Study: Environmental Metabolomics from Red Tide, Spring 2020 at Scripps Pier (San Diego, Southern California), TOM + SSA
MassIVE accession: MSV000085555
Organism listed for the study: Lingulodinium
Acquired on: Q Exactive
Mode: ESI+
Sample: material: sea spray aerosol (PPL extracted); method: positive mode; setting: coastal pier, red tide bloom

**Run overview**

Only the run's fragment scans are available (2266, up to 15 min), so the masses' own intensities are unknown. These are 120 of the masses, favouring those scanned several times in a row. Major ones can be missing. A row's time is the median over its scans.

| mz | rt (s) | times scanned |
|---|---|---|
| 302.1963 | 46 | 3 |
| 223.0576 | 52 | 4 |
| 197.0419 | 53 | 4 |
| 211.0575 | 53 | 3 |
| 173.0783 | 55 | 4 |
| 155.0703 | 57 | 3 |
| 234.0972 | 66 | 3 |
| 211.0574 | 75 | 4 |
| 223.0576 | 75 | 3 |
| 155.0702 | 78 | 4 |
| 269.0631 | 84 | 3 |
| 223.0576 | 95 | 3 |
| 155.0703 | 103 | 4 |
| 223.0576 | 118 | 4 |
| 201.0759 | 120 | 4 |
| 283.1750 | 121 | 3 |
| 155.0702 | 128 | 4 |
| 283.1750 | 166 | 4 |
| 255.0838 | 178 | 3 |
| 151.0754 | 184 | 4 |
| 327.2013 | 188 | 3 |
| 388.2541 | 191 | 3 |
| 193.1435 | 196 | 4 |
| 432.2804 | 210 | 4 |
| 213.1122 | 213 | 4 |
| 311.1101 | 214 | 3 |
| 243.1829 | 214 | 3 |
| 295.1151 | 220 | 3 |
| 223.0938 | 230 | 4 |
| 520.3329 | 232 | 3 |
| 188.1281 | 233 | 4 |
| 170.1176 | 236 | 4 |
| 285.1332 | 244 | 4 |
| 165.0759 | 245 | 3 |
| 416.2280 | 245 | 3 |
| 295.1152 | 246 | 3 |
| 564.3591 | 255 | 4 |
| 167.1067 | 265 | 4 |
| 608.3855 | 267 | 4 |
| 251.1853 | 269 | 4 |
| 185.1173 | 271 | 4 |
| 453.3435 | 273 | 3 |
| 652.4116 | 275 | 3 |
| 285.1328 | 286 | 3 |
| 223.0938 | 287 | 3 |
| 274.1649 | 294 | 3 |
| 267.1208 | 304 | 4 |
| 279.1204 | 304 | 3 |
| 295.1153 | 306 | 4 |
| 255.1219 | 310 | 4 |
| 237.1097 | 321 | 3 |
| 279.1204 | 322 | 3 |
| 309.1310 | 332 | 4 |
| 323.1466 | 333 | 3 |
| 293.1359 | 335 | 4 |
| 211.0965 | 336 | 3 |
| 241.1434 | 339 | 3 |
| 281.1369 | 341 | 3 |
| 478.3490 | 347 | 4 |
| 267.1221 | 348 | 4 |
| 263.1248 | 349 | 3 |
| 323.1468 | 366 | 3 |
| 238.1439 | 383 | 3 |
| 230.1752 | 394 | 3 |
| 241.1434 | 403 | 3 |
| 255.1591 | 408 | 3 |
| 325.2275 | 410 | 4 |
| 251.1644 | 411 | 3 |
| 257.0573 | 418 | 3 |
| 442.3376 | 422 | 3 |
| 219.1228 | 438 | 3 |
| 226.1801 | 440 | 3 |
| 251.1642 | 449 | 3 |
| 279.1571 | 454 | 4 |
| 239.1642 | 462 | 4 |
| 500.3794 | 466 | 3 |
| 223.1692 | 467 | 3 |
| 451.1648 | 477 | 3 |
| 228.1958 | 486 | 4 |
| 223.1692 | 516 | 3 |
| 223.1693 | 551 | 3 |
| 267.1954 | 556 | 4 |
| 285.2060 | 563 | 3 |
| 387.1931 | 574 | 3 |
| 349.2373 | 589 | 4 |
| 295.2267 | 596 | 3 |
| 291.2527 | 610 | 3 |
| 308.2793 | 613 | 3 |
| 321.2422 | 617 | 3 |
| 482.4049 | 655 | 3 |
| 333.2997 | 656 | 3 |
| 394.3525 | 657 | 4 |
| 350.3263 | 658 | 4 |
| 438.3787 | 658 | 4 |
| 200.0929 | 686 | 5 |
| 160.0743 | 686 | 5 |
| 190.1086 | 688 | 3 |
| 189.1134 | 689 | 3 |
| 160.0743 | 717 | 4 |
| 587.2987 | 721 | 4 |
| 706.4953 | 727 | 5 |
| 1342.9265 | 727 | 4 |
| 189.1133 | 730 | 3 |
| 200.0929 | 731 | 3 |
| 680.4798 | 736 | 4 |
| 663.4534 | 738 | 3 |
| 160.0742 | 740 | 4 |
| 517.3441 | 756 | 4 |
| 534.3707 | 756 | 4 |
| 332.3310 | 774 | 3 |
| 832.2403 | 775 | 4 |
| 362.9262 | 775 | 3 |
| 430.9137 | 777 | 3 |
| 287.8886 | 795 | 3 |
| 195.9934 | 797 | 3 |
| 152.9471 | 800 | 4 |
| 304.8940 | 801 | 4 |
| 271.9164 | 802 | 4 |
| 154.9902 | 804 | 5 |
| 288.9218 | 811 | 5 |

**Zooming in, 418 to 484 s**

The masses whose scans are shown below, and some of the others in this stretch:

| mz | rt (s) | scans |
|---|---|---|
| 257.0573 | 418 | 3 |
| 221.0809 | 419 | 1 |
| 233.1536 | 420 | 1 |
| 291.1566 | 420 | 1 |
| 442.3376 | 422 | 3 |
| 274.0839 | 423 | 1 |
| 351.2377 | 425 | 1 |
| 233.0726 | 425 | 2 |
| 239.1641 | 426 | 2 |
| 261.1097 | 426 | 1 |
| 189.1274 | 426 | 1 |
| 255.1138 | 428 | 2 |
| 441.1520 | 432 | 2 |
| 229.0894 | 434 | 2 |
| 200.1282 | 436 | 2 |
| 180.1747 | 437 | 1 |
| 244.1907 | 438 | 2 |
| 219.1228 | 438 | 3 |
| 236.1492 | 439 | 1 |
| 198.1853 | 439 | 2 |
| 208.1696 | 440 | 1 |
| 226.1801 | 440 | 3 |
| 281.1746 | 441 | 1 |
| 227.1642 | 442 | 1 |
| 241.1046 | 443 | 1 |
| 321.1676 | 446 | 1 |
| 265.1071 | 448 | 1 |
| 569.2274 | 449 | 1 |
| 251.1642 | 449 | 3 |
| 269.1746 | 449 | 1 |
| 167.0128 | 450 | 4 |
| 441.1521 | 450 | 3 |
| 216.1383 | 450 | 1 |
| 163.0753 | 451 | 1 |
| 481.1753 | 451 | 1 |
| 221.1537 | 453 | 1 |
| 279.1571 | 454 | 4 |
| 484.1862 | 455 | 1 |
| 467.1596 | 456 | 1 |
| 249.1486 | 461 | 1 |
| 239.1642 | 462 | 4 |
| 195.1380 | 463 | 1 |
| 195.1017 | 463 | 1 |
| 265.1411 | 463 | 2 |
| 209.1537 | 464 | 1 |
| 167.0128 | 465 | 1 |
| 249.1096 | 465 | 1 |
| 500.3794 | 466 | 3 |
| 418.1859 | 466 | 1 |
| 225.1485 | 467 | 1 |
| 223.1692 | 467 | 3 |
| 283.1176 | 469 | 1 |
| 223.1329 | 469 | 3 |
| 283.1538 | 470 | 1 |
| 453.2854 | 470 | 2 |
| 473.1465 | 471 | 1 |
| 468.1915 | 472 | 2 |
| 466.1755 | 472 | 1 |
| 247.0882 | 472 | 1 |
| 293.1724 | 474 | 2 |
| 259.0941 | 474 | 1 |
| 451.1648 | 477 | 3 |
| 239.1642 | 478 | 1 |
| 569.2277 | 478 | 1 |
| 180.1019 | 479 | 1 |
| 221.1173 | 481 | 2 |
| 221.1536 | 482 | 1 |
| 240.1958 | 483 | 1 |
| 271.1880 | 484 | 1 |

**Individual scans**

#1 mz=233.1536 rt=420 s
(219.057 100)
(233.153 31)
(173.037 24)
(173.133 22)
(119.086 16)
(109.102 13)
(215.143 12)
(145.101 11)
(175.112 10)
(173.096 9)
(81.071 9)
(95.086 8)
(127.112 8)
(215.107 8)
Ion formula C15H21O2+; adduct and structure open.

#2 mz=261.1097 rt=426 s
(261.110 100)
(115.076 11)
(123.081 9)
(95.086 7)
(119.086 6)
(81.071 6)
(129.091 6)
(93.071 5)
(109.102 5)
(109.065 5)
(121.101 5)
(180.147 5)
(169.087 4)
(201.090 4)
Best ion formula, uncertain: C13H18NaO4+.
Assigned peaks:
81.071 = C6H9+
93.071 = C7H9+
95.086 = C7H11+
109.065 = C7H9O+
109.102 = C8H13+
115.076 = C6H11O2+
119.086 = C9H11+
129.091 = C7H13O2+
169.087 = C9H13O3+
201.090 = C11H14NaO2+
261.110 = C13H18NaO4+ precursor

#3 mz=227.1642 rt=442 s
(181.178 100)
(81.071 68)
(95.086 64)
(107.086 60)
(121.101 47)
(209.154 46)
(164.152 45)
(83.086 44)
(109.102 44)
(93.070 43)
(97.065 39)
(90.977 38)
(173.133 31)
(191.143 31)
Ion formula C13H23O3+; adduct and structure open.
Assigned peaks:
81.071 = C6H9+
83.086 = C6H11+
93.070 = C7H9+
95.086 = C7H11+
97.065 = C6H9O+
107.086 = C8H11+
109.102 = C8H13+
173.133 = C13H17+
191.143 = C13H19O+
209.154 = C13H21O2+

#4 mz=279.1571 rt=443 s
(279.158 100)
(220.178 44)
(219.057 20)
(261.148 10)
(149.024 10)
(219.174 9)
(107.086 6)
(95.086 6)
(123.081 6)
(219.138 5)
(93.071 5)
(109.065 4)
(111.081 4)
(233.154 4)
Best ion formula, uncertain: C14H24NaO4+. A better scan would help confirm this.

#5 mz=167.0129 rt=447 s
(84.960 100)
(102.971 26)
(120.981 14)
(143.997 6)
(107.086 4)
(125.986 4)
Likely inorganic or metal-containing ion.

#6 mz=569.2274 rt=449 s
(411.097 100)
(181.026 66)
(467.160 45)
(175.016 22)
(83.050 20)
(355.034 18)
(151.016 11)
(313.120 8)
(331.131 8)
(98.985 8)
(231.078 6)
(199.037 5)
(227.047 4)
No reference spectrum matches. Formula candidates: C24H43O11P2+ 0.26. Fragments with one fitting formula: 83.050 C5H7O+.

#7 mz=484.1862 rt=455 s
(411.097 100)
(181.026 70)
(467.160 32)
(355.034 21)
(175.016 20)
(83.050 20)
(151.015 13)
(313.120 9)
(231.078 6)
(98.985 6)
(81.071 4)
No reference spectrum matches. Formula candidates: C19H36NO9P2+ 0.12. Fragments with one fitting formula: 83.050 C5H7O+.

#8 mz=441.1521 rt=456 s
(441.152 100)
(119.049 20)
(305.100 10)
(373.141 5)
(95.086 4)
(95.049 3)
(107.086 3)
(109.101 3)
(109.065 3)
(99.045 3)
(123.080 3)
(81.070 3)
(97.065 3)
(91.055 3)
Best ion formula, uncertain: C22H26NaO8+.
Assigned peaks:
81.070 = C6H9+
91.055 = C7H7+
95.049 = C6H7O+
95.086 = C7H11+
97.065 = C6H9O+
99.045 = C5H7O2+
107.086 = C8H11+
109.065 = C7H9O+
109.101 = C8H13+
119.049 = C8H7O+
305.100 = C14H18NaO6+
441.152 = C22H26NaO8+ precursor

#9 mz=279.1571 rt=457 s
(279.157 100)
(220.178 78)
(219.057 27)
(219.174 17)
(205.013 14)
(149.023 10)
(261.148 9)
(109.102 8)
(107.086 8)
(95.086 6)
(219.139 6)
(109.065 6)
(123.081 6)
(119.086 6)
Best ion formula, uncertain: C14H24NaO4+. A better scan would help confirm this.

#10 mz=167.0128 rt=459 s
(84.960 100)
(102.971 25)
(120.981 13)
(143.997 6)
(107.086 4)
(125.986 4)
Likely inorganic or metal-containing ion.

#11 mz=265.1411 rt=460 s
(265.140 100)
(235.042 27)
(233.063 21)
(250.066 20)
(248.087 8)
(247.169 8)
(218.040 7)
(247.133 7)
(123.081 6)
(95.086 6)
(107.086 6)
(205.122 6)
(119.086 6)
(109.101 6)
Ion formula C13H22NaO4+; adduct and structure open. This ion alone may not settle the call.
Assigned peaks:
95.086 = C7H11+
107.086 = C8H11+
109.101 = C8H13+
119.086 = C9H11+
205.122 = C13H17O2+
265.140 = C13H22NaO4+ precursor

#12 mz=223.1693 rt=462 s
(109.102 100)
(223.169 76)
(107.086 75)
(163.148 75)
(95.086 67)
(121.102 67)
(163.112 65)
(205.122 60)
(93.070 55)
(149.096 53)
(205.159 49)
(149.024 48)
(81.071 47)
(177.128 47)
Likely formula C14H22O2 ([M+H]+, ion C14H23O2+).
Assigned peaks:
81.071 = C6H9+
93.070 = C7H9+
95.086 = C7H11+
107.086 = C8H11+
109.102 = C8H13+
149.096 = C10H13O+
163.112 = C11H15O+
163.148 = C12H19+
177.128 = C12H17O+
205.159 = C14H21O+
223.169 = C14H23O2+ precursor

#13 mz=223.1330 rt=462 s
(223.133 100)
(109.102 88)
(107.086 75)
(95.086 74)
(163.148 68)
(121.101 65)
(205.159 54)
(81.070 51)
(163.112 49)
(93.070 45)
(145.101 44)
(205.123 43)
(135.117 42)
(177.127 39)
Ion formula C13H19O3+; adduct and structure open.
Assigned peaks:
81.070 = C6H9+
93.070 = C7H9+
95.086 = C7H11+
107.086 = C8H11+
109.102 = C8H13+
135.117 = C10H15+
145.101 = C11H13+
163.112 = C11H15O+
177.127 = C12H17O+
205.123 = C13H17O2+
223.133 = C13H19O3+ precursor

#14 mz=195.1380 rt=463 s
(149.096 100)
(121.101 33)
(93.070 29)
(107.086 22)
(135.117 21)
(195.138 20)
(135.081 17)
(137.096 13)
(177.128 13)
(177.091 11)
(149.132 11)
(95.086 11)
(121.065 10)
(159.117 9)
Ion formula C12H19O2+; adduct and structure open.
Assigned peaks:
93.070 = C7H9+
95.086 = C7H11+
107.086 = C8H11+
121.065 = C8H9O+
135.081 = C9H11O+
135.117 = C10H15+
137.096 = C9H13O+
149.096 = C10H13O+
149.132 = C11H17+
159.117 = C12H15+
177.128 = C12H17O+
195.138 = C12H19O2+ precursor

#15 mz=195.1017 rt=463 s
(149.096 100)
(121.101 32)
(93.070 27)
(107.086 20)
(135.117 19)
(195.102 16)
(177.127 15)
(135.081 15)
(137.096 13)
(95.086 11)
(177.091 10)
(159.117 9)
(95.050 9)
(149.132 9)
Ion formula C11H15O3+; adduct and structure open.
Assigned peaks:
93.070 = C7H9+
95.050 = C6H7O+
95.086 = C7H11+
107.086 = C8H11+
135.081 = C9H11O+
137.096 = C9H13O+
149.096 = C10H13O+
177.091 = C11H13O2+
195.102 = C11H15O3+ precursor

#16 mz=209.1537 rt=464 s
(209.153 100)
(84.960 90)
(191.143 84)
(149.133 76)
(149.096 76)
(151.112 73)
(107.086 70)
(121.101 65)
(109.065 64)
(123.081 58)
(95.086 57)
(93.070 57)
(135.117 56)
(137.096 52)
Ion formula C13H21O2+; adduct and structure open.
Assigned peaks:
93.070 = C7H9+
95.086 = C7H11+
107.086 = C8H11+
109.065 = C7H9O+
135.117 = C10H15+
137.096 = C9H13O+
149.096 = C10H13O+
149.133 = C11H17+
151.112 = C10H15O+
191.143 = C13H19O+
209.153 = C13H21O2+ precursor

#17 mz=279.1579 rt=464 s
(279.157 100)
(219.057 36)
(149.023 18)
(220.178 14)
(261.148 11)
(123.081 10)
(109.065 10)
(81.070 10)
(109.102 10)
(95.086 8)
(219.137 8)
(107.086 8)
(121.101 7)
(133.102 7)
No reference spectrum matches. No formula scored well. Precursor loses H2O to 261.148, C2H4O2 to 219.137, C6H10O4 to 133.102. Fragments with one fitting formula: 149.023 C8H5O3+, 133.102 C10H13+, 109.102 C8H13+, 109.065 C7H9O+, 107.086 C8H11+, 95.086 C7H11+, 81.070 C6H9+.

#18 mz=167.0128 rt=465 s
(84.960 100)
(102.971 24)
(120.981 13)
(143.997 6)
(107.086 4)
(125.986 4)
Likely inorganic or metal-containing ion.

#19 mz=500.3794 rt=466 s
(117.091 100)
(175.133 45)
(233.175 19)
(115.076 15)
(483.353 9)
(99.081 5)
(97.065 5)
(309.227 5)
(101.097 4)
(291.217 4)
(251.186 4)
Likely PPG (8), CC(O)COC(C)COC(C)COC(C)COC(C)COC(C)COC(C)COC(C)CO (C24H50O9, [M+NH4]+). Likely class: Organooxygen compounds.
Assigned peaks:
97.065 = C6H9O+
99.081 = C6H11O+
115.076 = C6H11O2+
117.091 = C6H13O2+
175.133 = C9H19O3+
233.175 = C12H25O4+
483.353 = C24H51O9+
Chance of each structure for C24H50O9 [M+NH4]+:
PPG (8), CC(O)COC(C)COC(C)COC(C)COC(C)COC(C)COC(C)COC(C)CO, p=75%
OCCCOCCCOCCCOCCCOCCCOCCCOCCCOCCCO, p=5%
CC(O)COC(C)COC(C)COC(C)COCC(C)OCC(C)OCC(C)OCC(C)O, p=4%
something else, p=16%

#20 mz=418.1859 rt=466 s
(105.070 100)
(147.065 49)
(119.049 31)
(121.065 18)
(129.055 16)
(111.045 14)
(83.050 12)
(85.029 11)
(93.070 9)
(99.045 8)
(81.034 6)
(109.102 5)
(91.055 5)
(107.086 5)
Best ion formula, uncertain: C22H28NO7+.
Assigned peaks:
81.034 = C5H5O+
83.050 = C5H7O+
85.029 = C4H5O2+
91.055 = C7H7+
93.070 = C7H9+
99.045 = C5H7O2+
105.070 = C8H9+
107.086 = C8H11+
109.102 = C8H13+
111.045 = C6H7O2+
119.049 = C8H7O+
121.065 = C8H9O+
129.055 = C6H9O3+
147.065 = C6H11O4+

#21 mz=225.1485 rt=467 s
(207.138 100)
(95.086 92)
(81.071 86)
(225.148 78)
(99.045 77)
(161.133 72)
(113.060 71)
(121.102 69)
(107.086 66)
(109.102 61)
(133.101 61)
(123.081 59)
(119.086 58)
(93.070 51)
Level 3: related to the [M+H]+ ion of Walleminone, C=C1CC(O)C(O)C(C)C(=O)CC2C1CC2(C)C, with -C2H4 (-28.0313 Da). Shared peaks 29, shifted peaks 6. Ion C13H21O3+, neutral C13H20O3. Treat the relationship as a lead only.
Assigned peaks:
81.071 = C6H9+
93.070 = C7H9+
95.086 = C7H11+
99.045 = C5H7O2+
107.086 = C8H11+
109.102 = C8H13+
119.086 = C9H11+
133.101 = C10H13+
161.133 = C12H17+
207.138 = C13H19O2+
225.148 = C13H21O3+ precursor

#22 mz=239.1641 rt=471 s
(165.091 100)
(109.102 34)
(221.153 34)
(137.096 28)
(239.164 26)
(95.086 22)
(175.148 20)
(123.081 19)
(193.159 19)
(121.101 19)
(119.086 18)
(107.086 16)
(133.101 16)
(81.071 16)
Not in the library, but it fragments like Walleminone (C=C1CC(O)C(O)C(C)C(=O)CC2C1CC2(C)C) offset by -14.0157 = -CH2. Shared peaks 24, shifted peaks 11. That gives C14H22O3 ([M+H]+). The link is tentative.
Assigned peaks:
81.071 = C6H9+
95.086 = C7H11+
107.086 = C8H11+
109.102 = C8H13+
119.086 = C9H11+
133.101 = C10H13+
137.096 = C9H13O+
165.091 = C10H13O2+
175.148 = C13H19+
193.159 = C13H21O+
221.153 = C14H21O2+
239.164 = C14H23O3+ precursor

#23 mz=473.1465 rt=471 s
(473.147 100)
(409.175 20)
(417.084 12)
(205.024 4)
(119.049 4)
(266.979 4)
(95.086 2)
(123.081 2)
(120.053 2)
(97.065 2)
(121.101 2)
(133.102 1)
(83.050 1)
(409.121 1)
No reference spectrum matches. No formula scored well. Precursor loses C4H8 to 417.084. Fragments with one fitting formula: 133.102 C10H13+, 97.065 C6H9O+, 95.086 C7H11+, 83.050 C5H7O+.

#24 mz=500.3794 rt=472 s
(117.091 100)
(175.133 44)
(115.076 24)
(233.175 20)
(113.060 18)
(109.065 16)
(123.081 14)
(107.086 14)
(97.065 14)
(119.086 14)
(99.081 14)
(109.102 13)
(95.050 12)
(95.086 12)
[M+NH4]+ of C24H50O9; best candidate, uncertain: PPG (8), CC(O)COC(C)COC(C)COC(C)COC(C)COC(C)COC(C)COC(C)CO. Likely class: Organooxygen compounds.
Assigned peaks:
95.050 = C6H7O+
95.086 = C7H11+
97.065 = C6H9O+
99.081 = C6H11O+
107.086 = C8H11+
109.065 = C7H9O+
109.102 = C8H13+
113.060 = C6H9O2+
115.076 = C6H11O2+
117.091 = C6H13O2+
119.086 = C9H11+
175.133 = C9H19O3+
233.175 = C12H25O4+
Chance of each structure for C24H50O9 [M+NH4]+:
PPG (8), CC(O)COC(C)COC(C)COC(C)COC(C)COC(C)COC(C)COC(C)CO, p=52%
something else, p=48%

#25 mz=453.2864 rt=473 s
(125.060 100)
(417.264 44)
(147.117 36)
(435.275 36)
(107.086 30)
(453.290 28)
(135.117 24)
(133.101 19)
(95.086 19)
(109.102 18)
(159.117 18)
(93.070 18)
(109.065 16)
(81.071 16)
Ion formula C25H41O7+; adduct and structure open.
Assigned peaks:
81.071 = C6H9+
93.070 = C7H9+
95.086 = C7H11+
107.086 = C8H11+
109.065 = C7H9O+
109.102 = C8H13+
125.060 = C7H9O2+
133.101 = C10H13+
135.117 = C10H15+
147.117 = C11H15+
159.117 = C12H15+
417.264 = C25H37O5+
435.275 = C25H39O6+
453.290 = C25H41O7+ precursor

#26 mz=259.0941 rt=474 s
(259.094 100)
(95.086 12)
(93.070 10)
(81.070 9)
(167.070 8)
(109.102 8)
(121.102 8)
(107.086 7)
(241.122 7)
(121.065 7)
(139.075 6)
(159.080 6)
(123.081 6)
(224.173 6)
Best ion formula, uncertain: C13H16NaO4+. The call may need more than this one scan.
Assigned peaks:
81.070 = C6H9+
93.070 = C7H9+
95.086 = C7H11+
107.086 = C8H11+
109.102 = C8H13+
121.065 = C8H9O+
139.075 = C8H11O2+
159.080 = C11H11O+
167.070 = C9H11O3+
259.094 = C13H16NaO4+ precursor

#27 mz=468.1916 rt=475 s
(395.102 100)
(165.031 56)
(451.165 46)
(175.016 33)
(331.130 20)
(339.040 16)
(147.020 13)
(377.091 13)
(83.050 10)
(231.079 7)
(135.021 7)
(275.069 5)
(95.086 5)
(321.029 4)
Ion C24H32NNaO5P+; neutral C24H32NO5P, RDBE 10; structure open.
Assigned peaks:
83.050 = C5H7O+
95.086 = C7H11+
339.040 = C16H13NaO5P+
395.102 = C20H21NaO5P+
451.165 = C24H29NaO5P+

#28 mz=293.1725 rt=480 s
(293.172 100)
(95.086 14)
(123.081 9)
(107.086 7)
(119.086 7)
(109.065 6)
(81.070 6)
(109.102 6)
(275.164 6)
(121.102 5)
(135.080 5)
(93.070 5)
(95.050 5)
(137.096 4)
Likely formula C15H26O4 ([M+Na]+, ion C15H26NaO4+).
Assigned peaks:
81.070 = C6H9+
93.070 = C7H9+
95.050 = C6H7O+
95.086 = C7H11+
107.086 = C8H11+
109.065 = C7H9O+
109.102 = C8H13+
119.086 = C9H11+
135.080 = C9H11O+
137.096 = C9H13O+
293.172 = C15H26NaO4+ precursor

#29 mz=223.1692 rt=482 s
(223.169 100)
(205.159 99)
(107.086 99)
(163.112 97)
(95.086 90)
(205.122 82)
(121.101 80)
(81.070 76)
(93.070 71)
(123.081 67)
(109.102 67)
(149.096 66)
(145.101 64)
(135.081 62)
Ion formula C14H23O2+; adduct and structure open.
Assigned peaks:
81.070 = C6H9+
93.070 = C7H9+
95.086 = C7H11+
107.086 = C8H11+
109.102 = C8H13+
135.081 = C9H11O+
145.101 = C11H13+
149.096 = C10H13O+
163.112 = C11H15O+
205.159 = C14H21O+
223.169 = C14H23O2+ precursor

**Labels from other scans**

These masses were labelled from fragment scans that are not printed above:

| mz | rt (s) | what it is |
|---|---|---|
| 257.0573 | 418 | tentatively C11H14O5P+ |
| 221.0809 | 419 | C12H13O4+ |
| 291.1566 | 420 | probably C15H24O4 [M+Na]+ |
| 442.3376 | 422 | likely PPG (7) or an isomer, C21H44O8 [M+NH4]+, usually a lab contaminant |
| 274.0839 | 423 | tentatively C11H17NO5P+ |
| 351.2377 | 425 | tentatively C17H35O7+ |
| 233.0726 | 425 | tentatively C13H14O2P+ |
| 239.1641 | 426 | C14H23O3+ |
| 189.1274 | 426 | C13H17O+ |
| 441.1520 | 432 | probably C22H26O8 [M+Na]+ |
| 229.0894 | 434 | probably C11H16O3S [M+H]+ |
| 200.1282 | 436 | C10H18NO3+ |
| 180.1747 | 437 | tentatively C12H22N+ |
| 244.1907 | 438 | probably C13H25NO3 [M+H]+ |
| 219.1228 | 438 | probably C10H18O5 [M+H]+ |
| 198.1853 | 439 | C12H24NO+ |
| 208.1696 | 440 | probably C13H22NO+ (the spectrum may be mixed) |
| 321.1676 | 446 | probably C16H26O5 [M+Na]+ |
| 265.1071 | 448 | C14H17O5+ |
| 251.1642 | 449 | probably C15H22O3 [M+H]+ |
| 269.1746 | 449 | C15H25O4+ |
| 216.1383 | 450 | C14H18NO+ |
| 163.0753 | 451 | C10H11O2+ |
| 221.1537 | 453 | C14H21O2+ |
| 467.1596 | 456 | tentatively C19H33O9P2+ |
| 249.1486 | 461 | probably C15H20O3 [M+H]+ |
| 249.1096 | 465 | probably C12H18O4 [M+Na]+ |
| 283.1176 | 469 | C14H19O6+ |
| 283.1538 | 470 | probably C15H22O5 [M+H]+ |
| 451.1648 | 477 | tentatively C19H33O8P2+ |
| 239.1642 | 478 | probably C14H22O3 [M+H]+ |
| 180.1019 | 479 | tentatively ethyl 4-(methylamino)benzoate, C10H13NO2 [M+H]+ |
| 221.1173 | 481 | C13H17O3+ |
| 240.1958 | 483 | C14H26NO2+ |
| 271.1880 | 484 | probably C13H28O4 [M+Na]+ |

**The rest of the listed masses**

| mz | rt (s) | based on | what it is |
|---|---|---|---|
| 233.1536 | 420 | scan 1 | probably C15H21O2+ |
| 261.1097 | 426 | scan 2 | tentatively C13H18NaO4+ |
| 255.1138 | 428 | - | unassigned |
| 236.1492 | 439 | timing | probably [M+NH4]+ of the molecule that gives 219.1228 (C10H18O5) |
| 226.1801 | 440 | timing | probably [M+H-H2O]+ of the molecule that gives 244.1907 (C13H25NO3) |
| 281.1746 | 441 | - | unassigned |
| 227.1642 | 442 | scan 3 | C13H23O3+ |
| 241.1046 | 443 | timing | probably [M+Na]+ of the molecule that gives 219.1228 (C10H18O5) |
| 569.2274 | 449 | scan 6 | unassigned |
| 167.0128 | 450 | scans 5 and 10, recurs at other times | probably an inorganic or metal-containing ion (perhaps background, or a peak's tail) |
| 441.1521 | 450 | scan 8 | tentatively C22H26NaO8+ |
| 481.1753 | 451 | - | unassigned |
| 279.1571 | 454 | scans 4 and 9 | tentatively C14H24NaO4+ |
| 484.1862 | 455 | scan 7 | unassigned |
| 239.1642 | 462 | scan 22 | probably C14H22O3 [M+H]+ |
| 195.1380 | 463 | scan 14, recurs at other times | C12H19O2+ (perhaps background, or a peak's tail) |
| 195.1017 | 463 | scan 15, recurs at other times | C11H15O3+ (perhaps background, or a peak's tail) |
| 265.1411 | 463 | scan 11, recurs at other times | probably C13H22NaO4+ (perhaps background, or a peak's tail) |
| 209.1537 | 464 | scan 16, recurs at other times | C13H21O2+ (perhaps background, or a peak's tail) |
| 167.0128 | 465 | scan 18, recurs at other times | probably an inorganic or metal-containing ion (perhaps background, or a peak's tail) |
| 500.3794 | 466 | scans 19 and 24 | likely PPG (8), C24H50O9 [M+NH4]+, usually a lab contaminant |
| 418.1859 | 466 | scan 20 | tentatively C22H28NO7+ |
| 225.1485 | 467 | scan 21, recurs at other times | probably C13H20O3 [M+H]+ (perhaps background, or a peak's tail) |
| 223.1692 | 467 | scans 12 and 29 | probably C14H22O2 [M+H]+ |
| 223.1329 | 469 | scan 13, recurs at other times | C13H19O3+ (perhaps background, or a peak's tail) |
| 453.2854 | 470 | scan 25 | C25H41O7+ |
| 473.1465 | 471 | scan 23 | unassigned |
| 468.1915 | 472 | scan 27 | C24H32NNaO5P+ |
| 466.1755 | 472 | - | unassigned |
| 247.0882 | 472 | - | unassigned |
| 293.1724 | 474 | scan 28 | probably C15H26O4 [M+Na]+ |
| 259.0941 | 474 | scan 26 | tentatively C13H16NaO4+ |
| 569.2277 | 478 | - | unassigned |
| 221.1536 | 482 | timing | probably [M+H-H2O]+ of the molecule that gives 239.1642 (C14H22O3) |

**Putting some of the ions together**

- At 438 s, 2 masses probably come from one molecule, C13H25NO3: 244.1907 [M+H]+ and 226.1801 [M+H-H2O]+.
- At 438 s, 3 masses probably come from one molecule, C10H18O5: 219.1228 [M+H]+, 241.1046 [M+Na]+ and 236.1492 [M+NH4]+.
- At 478 s, 2 masses probably come from one molecule, C14H22O3: 239.1642 [M+H]+ and 221.1536 [M+H-H2O]+.